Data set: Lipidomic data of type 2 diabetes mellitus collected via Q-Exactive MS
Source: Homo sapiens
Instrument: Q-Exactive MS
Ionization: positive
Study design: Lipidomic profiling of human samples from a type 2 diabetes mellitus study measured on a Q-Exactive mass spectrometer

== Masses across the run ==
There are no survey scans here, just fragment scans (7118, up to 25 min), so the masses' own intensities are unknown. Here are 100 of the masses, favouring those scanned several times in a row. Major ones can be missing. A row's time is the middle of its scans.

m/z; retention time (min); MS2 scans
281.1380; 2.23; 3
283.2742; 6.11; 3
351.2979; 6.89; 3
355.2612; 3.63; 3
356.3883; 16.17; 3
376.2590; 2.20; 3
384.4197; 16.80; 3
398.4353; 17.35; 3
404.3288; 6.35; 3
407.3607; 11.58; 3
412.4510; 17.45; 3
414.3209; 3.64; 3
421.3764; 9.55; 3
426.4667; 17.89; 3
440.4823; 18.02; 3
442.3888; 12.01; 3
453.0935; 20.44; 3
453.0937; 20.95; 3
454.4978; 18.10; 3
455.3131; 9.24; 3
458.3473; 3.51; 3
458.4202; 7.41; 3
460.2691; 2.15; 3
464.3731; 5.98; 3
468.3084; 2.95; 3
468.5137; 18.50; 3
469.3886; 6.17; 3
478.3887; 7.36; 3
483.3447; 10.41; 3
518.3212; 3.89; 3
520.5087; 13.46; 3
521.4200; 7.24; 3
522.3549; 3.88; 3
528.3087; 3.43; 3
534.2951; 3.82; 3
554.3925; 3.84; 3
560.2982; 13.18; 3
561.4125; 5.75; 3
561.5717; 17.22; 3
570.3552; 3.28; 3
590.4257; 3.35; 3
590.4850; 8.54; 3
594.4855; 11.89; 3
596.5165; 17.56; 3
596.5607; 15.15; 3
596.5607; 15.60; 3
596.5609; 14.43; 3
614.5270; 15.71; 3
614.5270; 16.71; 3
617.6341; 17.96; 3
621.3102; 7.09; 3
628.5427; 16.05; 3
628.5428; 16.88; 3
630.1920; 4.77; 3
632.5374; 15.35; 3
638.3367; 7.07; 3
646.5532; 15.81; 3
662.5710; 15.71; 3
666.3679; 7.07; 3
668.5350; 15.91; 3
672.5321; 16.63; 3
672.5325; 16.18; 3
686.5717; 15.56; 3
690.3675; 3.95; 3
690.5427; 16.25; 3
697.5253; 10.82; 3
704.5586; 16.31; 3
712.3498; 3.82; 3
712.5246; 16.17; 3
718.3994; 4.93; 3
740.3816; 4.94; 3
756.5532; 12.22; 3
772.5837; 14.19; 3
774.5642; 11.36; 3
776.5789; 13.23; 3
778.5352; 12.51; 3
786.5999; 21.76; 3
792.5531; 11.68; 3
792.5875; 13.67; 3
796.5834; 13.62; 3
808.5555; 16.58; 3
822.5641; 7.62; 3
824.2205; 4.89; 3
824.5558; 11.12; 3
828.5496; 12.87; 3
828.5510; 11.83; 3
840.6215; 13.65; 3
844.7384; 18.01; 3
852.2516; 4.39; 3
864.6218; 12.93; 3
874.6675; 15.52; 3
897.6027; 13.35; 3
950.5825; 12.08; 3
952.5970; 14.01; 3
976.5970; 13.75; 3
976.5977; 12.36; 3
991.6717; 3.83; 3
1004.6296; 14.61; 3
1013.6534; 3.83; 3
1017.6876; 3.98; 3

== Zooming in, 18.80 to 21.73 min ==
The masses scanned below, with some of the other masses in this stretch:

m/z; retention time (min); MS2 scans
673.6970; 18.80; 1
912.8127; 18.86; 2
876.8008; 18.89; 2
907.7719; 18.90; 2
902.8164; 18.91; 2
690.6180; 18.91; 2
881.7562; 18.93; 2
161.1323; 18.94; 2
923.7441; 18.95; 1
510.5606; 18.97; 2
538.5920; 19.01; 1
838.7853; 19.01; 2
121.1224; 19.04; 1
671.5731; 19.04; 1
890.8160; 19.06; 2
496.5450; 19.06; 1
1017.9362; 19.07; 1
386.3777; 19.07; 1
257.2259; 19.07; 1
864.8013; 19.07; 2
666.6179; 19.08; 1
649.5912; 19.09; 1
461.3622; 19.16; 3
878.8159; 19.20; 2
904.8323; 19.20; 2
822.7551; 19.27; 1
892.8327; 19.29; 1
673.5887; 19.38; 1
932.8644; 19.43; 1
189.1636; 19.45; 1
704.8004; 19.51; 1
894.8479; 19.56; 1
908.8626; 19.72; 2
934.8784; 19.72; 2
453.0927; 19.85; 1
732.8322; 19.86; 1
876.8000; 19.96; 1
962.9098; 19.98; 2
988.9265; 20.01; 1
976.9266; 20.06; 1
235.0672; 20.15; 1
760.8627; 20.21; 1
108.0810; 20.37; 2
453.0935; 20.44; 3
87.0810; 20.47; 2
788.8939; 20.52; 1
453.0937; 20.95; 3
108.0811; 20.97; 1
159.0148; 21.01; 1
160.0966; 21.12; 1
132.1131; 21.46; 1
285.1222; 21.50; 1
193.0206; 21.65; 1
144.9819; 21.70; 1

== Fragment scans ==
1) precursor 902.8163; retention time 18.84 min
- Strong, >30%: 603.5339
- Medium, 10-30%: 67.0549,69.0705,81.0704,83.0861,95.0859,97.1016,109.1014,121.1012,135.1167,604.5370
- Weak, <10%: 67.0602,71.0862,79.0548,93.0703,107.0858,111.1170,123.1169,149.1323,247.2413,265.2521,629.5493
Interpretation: Lipid: TG 54:3 (C57H104O6, [M+NH4]+). Only the total of carbons and double bonds is known.
Annotated peaks:
- m/z 67.0549 C5H7+
- m/z 69.0705 C5H9+
- m/z 71.0862 C5H11+
- m/z 79.0548 C6H7+
- m/z 81.0704 C6H9+
- m/z 83.0861 C6H11+
- m/z 93.0703 C7H9+
- m/z 95.0859 C7H11+
- m/z 97.1016 C7H13+
- m/z 107.0858 C8H11+
- m/z 109.1014 C8H13+
- m/z 111.1170 C8H15+
- m/z 121.1012 C9H13+
- m/z 123.1169 C9H15+
- m/z 135.1167 C10H15+
- m/z 149.1323 C11H17+

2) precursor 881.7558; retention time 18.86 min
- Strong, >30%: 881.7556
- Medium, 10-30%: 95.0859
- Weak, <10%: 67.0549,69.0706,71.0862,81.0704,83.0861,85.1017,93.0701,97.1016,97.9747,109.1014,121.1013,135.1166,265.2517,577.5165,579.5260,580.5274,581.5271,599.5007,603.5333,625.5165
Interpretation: C55H102NaO6+; most likely C55H102O6 as [M+Na]+. No structure assigned. (p = 0.87).
Annotated peaks:
- m/z 67.0549 C5H7+
- m/z 69.0706 C5H9+
- m/z 71.0862 C5H11+
- m/z 81.0704 C6H9+
- m/z 83.0861 C6H11+
- m/z 85.1017 C6H13+
- m/z 93.0701 C7H9+
- m/z 95.0859 C7H11+
- m/z 97.1016 C7H13+
- m/z 109.1014 C8H13+
- m/z 121.1013 C9H13+
- m/z 135.1166 C10H15+
- m/z 265.2517 C16H34NaO+
- m/z 577.5165 C35H70NaO4+
- m/z 581.5271 C38H70NaO2+
- m/z 599.5007 C37H68NaO4+
- m/z 603.5333 C37H72NaO4+
- m/z 625.5165 C39H70NaO4+
- m/z 881.7556 C55H102NaO6+ (precursor)

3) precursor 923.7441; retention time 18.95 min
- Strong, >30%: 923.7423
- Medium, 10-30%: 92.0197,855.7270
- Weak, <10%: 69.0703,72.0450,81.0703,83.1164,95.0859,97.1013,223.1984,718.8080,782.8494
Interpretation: Elutes with scan 1, and together they fit one molecule, C57H104O6, as [M+NH4]+ there and [M+K]+ here. Going by this scan only: Low-mass fragments fit 97.1013 C7H13+, 95.0859 C7H11+, 81.0703 C6H9+, 72.0450 C3H6NO+, 69.0703 C5H9+.

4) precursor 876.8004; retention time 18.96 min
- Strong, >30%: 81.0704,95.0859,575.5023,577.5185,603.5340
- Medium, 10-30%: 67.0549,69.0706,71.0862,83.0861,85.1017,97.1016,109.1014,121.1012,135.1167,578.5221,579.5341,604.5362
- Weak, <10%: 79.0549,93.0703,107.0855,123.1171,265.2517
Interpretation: Elutes with scan 2, and the two masses fit one molecule, C55H102O6, as [M+Na]+ there and [M+NH4]+ here. Level 3: TG 52:2 | C55H102O6 | [M+NH4]+.
Annotated peaks:
- m/z 67.0549 C5H7+
- m/z 69.0706 C5H9+
- m/z 71.0862 C5H11+
- m/z 79.0549 C6H7+
- m/z 81.0704 C6H9+
- m/z 83.0861 C6H11+
- m/z 85.1017 C6H13+
- m/z 93.0703 C7H9+
- m/z 95.0859 C7H11+
- m/z 97.1016 C7H13+
- m/z 107.0855 C8H11+
- m/z 109.1014 C8H13+
- m/z 121.1012 C9H13+
- m/z 123.1171 C9H15+
- m/z 135.1167 C10H15+

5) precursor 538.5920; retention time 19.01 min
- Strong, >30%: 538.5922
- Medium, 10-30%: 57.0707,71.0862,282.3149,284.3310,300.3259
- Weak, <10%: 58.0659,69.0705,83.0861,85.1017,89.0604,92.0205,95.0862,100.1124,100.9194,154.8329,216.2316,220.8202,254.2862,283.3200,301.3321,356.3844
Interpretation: C36H76NO+; most likely C36H76NO as [M]+. No structure assigned.

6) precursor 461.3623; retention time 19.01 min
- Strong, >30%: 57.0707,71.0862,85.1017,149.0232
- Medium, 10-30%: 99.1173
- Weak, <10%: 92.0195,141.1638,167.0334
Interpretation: Tentatively CC(C)CCCCCCCCOC(=O)c1ccccc1C(=O)OCCCCCCCC(C)C or a related isomer (C29H48O4, [M+H]+). (p = 0.51).
Ranked candidates for C29H48O4 [M+H]+:
- CC(C)CCCCCCCCOC(=O)c1ccccc1C(=O)OCCCCCCCC(C)C: 16%
- 1-O-decyl 2-O-undecyl benzene-1,2-dicarboxylate, CCCCCCCCCCCOC(=O)c1ccccc1C(=O)OCCCCCCCCCC: 8%
- CC(C)CCCCCCCCCCOC(=O)c1ccccc1C(=O)OCCCCCC(C)C: 5%
- 1-O-decyl 2-O-(9-methyldecyl) benzene-1,2-dicarboxylate, CCCCCCCCCCOC(=O)c1ccccc1C(=O)OCCCCCCCCC(C)C: 4%
- 2-O-(8-methylnonyl) 1-O-undecyl benzene-1,2-dicarboxylate, CCCCCCCCCCCOC(=O)c1ccccc1C(=O)OCCCCCCCC(C)C: 3%
- none of these: 64%
Annotated peaks:
- m/z 57.0707 C4H9+
- m/z 71.0862 C5H11+
- m/z 85.1017 C6H13+
- m/z 99.1173 C7H15+
- m/z 141.1638 C10H21+
- m/z 149.0232 C8H5O3+
- m/z 167.0334 C8H7O4+

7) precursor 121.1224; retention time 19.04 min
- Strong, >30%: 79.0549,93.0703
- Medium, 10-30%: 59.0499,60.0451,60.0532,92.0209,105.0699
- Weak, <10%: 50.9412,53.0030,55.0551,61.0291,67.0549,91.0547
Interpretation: Unknown.

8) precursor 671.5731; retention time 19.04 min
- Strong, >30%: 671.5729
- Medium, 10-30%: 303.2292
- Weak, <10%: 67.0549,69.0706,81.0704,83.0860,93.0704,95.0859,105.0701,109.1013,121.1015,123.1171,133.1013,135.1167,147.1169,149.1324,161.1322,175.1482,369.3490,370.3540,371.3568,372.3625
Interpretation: A weak lead: CE 18:2, C45H76O2, [M+Na]+. (p = 0.55).
Annotated peaks:
- m/z 67.0549 C5H7+
- m/z 69.0706 C5H9+
- m/z 81.0704 C6H9+
- m/z 83.0860 C6H11+
- m/z 93.0704 C7H9+
- m/z 95.0859 C7H11+
- m/z 105.0701 C8H9+
- m/z 109.1013 C8H13+
- m/z 121.1015 C9H13+
- m/z 123.1171 C9H15+
- m/z 133.1013 C10H13+
- m/z 135.1167 C10H15+
- m/z 147.1169 C11H15+
- m/z 149.1324 C11H17+
- m/z 161.1322 C12H17+
- m/z 175.1482 C13H19+
- m/z 671.5729 C45H76NaO2+ (precursor)

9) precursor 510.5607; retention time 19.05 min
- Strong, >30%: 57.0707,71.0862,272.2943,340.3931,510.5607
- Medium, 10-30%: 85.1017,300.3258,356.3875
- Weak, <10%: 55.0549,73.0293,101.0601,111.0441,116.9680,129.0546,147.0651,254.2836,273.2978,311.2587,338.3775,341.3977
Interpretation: Ion formula C34H72NO+; adduct and structure open.

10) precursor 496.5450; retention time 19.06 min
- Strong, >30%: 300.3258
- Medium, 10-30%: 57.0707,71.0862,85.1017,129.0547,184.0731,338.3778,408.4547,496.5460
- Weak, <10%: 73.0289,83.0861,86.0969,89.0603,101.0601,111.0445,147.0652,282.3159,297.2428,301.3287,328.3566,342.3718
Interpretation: Ion formula C33H70NO+; adduct and structure open.

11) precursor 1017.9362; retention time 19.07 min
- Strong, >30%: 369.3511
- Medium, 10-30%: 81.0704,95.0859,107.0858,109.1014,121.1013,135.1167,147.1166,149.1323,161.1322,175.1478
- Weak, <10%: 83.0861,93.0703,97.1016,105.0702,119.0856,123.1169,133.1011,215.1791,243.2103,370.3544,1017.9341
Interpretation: Low-mass fragments fit 135.1167 C10H15+, 133.1011 C10H13+, 123.1169 C9H15+, 121.1013 C9H13+, 119.0856 C9H11+, 109.1014 C8H13+, 107.0858 C8H11+, 105.0702 C8H9+, 97.1016 C7H13+, 95.0859 C7H11+, 93.0703 C7H9+, 83.0861 C6H11+, 81.0704 C6H9+.

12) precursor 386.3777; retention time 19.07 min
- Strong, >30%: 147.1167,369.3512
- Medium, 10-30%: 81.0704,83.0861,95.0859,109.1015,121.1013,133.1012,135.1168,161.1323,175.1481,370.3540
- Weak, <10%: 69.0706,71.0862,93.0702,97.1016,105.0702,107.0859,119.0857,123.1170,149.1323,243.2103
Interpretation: Ion formula C27H48N+; adduct and structure open. (p = 1.00).
Annotated peaks:
- m/z 69.0706 C5H9+
- m/z 71.0862 C5H11+
- m/z 81.0704 C6H9+
- m/z 83.0861 C6H11+
- m/z 93.0702 C7H9+
- m/z 95.0859 C7H11+
- m/z 97.1016 C7H13+
- m/z 105.0702 C8H9+
- m/z 107.0859 C8H11+
- m/z 109.1015 C8H13+
- m/z 119.0857 C9H11+
- m/z 121.1013 C9H13+
- m/z 123.1170 C9H15+
- m/z 133.1012 C10H13+
- m/z 135.1168 C10H15+
- m/z 147.1167 C11H15+
- m/z 149.1323 C11H17+
- m/z 161.1323 C12H17+
- m/z 175.1481 C13H19+

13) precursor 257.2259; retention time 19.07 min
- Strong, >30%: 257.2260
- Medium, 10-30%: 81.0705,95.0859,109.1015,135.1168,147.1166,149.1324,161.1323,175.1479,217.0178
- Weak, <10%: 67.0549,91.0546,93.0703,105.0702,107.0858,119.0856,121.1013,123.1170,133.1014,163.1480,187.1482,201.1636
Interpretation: Ion formula C19H29+; adduct and structure open. (p = 0.99).
Ranked candidates:
- Androstane-3,17-diol, CC12CCC3C(CCC4CC(O)CCC43C)C1CCC2O as [M+H-2H2O]+: 27%
- Androstenol, CC12C=CCC1C1CCC3CC(O)CCC3(C)C1CC2 as [M+H-H2O]+: 16%
- CC12CCCC=C1CCC1C2CCC2(C)C(O)CCC12 as [M+H-H2O]+: 5%
- CC12CCCC1C1CCC3CC(O)CCC3(C)C1CC2O as [M+H-2H2O]+: 4%
- CC12CCCC1=C1CCC3=CCCCC3(C)C1CC2 as [M+H]+: 4%
- none of these: 44%
Annotated peaks:
- m/z 67.0549 C5H7+
- m/z 81.0705 C6H9+
- m/z 91.0546 C7H7+
- m/z 93.0703 C7H9+
- m/z 95.0859 C7H11+
- m/z 105.0702 C8H9+
- m/z 107.0858 C8H11+
- m/z 109.1015 C8H13+
- m/z 119.0856 C9H11+
- m/z 121.1013 C9H13+
- m/z 123.1170 C9H15+
- m/z 133.1014 C10H13+
- m/z 135.1168 C10H15+
- m/z 147.1166 C11H15+
- m/z 149.1324 C11H17+
- m/z 161.1323 C12H17+
- m/z 163.1480 C12H19+
- m/z 175.1479 C13H19+
- m/z 187.1482 C14H19+
- m/z 201.1636 C15H21+
- m/z 257.2260 C19H29+ (precursor)

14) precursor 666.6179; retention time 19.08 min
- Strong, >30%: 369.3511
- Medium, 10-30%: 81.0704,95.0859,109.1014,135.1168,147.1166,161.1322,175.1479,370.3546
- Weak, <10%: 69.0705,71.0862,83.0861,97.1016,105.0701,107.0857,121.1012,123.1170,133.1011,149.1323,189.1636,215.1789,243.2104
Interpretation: Comes out with scan 8, and the two masses fit one molecule, C45H76O2, as [M+Na]+ there and [M+NH4]+ here. CE 18:2, C45H76O2, [M+NH4]+; cholesteryl ester by its class-specific fragments.
Annotated peaks:
- m/z 69.0705 C5H9+
- m/z 71.0862 C5H11+
- m/z 81.0704 C6H9+
- m/z 83.0861 C6H11+
- m/z 95.0859 C7H11+
- m/z 97.1016 C7H13+
- m/z 105.0701 C8H9+
- m/z 107.0857 C8H11+
- m/z 109.1014 C8H13+
- m/z 121.1012 C9H13+
- m/z 123.1170 C9H15+
- m/z 133.1011 C10H13+
- m/z 135.1168 C10H15+
- m/z 147.1166 C11H15+
- m/z 149.1323 C11H17+
- m/z 161.1322 C12H17+
- m/z 175.1479 C13H19+
- m/z 189.1636 C14H21+

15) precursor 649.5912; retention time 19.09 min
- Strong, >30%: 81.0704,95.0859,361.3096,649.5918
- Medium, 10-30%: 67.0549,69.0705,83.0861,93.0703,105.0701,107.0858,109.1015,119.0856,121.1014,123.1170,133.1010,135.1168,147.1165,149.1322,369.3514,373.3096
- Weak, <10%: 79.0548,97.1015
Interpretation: Comes out with scan 14, and together they fit one molecule, C45H76O2, as [M+NH4]+ there and [M+H]+ here. A weak lead: CE 18:2, C45H76O2, [M+H]+. (p = 0.54).
Annotated peaks:
- m/z 67.0549 C5H7+
- m/z 69.0705 C5H9+
- m/z 79.0548 C6H7+
- m/z 81.0704 C6H9+
- m/z 83.0861 C6H11+
- m/z 93.0703 C7H9+
- m/z 95.0859 C7H11+
- m/z 97.1015 C7H13+
- m/z 105.0701 C8H9+
- m/z 107.0858 C8H11+
- m/z 109.1015 C8H13+
- m/z 119.0856 C9H11+
- m/z 121.1014 C9H13+
- m/z 123.1170 C9H15+
- m/z 133.1010 C10H13+
- m/z 135.1168 C10H15+
- m/z 147.1165 C11H15+
- m/z 149.1322 C11H17+
- m/z 369.3514 C27H45+
- m/z 649.5918 C45H77O2+ (precursor)

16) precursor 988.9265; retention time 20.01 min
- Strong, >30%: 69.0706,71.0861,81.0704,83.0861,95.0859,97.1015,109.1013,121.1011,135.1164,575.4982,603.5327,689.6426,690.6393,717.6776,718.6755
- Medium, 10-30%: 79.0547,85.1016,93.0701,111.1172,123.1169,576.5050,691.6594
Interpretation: Ion formula C63H122NO6+; adduct and structure open. (p = 0.99).
Annotated peaks:
- m/z 69.0706 C5H9+
- m/z 71.0861 C5H11+
- m/z 79.0547 C6H7+
- m/z 81.0704 C6H9+
- m/z 83.0861 C6H11+
- m/z 85.1016 C6H13+
- m/z 93.0701 C7H9+
- m/z 95.0859 C7H11+
- m/z 97.1015 C7H13+
- m/z 109.1013 C8H13+
- m/z 111.1172 C8H15+
- m/z 121.1011 C9H13+
- m/z 123.1169 C9H15+
- m/z 135.1164 C10H15+
- m/z 690.6393 C44H84NO4+
- m/z 717.6776 C47H89O4+

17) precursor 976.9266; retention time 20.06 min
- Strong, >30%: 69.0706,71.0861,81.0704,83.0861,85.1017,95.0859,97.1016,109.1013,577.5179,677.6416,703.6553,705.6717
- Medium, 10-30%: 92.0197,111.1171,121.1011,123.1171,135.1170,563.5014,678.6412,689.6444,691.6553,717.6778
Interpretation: Best ion formula, uncertain: C62H122NO6+.
Annotated peaks:
- m/z 69.0706 C5H9+
- m/z 71.0861 C5H11+
- m/z 81.0704 C6H9+
- m/z 83.0861 C6H11+
- m/z 85.1017 C6H13+
- m/z 95.0859 C7H11+
- m/z 97.1016 C7H13+
- m/z 109.1013 C8H13+
- m/z 111.1171 C8H15+
- m/z 121.1011 C9H13+
- m/z 123.1171 C9H15+
- m/z 135.1170 C10H15+
- m/z 678.6412 C43H84NO4+
- m/z 689.6444 C45H85O4+
- m/z 717.6778 C47H89O4+

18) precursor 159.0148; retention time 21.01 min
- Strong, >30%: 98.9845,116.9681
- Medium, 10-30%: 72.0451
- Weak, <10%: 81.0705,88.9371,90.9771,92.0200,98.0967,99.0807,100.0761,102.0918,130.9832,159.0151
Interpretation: Precursor loses C3H6 to 116.9681.

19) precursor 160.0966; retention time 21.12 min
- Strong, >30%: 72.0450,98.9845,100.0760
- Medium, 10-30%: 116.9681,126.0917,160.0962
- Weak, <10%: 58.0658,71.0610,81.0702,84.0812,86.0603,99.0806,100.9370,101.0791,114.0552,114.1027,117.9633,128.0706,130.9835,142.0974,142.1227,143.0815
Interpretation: C7H14NO3+; most likely C7H13NO3 as [M+H]+. No structure assigned.

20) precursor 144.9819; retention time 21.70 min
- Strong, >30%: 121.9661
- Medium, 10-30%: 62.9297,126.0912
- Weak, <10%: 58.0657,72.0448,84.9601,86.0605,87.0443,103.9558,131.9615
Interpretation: Reads as inorganic or metal-containing ion. This scan alone may not settle the call. (p = 0.78)

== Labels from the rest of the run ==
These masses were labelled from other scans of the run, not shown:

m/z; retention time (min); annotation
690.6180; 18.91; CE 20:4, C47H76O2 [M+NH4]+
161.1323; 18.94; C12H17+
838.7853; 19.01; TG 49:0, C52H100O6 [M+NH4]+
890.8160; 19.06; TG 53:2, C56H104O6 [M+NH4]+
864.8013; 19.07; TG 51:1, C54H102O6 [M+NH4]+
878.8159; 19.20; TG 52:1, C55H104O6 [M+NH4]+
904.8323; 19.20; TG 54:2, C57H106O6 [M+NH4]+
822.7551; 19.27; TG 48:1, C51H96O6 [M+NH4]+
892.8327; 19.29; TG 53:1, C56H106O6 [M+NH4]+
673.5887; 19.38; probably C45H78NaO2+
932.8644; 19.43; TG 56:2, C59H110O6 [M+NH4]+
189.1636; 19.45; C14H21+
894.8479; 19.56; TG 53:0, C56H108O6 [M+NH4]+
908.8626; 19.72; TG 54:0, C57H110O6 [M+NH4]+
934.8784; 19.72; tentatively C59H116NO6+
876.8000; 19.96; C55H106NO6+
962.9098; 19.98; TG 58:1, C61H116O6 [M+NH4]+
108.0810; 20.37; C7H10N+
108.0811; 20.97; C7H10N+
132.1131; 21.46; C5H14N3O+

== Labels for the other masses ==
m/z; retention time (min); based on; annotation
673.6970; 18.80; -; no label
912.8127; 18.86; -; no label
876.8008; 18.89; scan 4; TG 52:2, C55H102O6 [M+NH4]+
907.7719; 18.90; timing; probably [M+Na]+ of the molecule that gives 902.8164 (TG 54:3)
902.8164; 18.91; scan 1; TG 54:3, C57H104O6 [M+NH4]+
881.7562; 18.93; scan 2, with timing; probably [M+Na]+ of the molecule that gives 876.8008 (TG 52:2)
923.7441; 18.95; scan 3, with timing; probably [M+K]+ of the molecule that gives 902.8164 (TG 54:3)
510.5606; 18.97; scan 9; probably C34H72NO+
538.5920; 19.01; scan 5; probably C36H76NO [M]+
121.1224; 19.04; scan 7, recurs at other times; no label (perhaps background, or a peak's tail)
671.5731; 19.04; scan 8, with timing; probably [M+Na]+ of the molecule that gives 666.6179 (CE 18:2)
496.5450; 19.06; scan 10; probably C33H70NO+
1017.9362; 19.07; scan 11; no label
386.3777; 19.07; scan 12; C27H48N+
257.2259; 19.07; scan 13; C19H29+
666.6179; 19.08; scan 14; CE 18:2, C45H76O2 [M+NH4]+
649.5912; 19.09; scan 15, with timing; probably [M+H]+ of the molecule that gives 666.6179 (CE 18:2)
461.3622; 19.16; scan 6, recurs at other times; tentatively CC(C)CCCCCCCCOC(=O)c1ccccc1C(=O)OCCCCCCCC(C)C or an isomer, C29H48O4 [M+H]+, usually a lab contaminant (perhaps background, or a peak's tail)
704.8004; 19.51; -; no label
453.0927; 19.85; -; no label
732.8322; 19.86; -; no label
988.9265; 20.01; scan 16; C63H122NO6+
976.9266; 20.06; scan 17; tentatively C62H122NO6+
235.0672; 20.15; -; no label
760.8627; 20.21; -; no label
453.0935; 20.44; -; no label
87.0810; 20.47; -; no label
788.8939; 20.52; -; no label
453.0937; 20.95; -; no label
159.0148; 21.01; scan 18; no label
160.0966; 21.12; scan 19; probably C7H13NO3 [M+H]+
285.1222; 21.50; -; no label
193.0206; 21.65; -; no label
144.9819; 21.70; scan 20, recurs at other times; probably an inorganic or metal-containing ion (perhaps background, or a peak's tail)

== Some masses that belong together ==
- At 18.89 min, 2 masses probably come from one molecule, TG 52:2 (C55H102O6): 876.8008 [M+NH4]+ and 881.7562 [M+Na]+.
- At 18.91 min, 3 masses probably come from one molecule, TG 54:3 (C57H104O6): 902.8164 [M+NH4]+, 907.7719 [M+Na]+ and 923.7441 [M+K]+.
- At 19.08 min, 3 masses probably come from one molecule, CE 18:2 (C45H76O2): 666.6179 [M+NH4]+, 649.5912 [M+H]+ and 671.5731 [M+Na]+.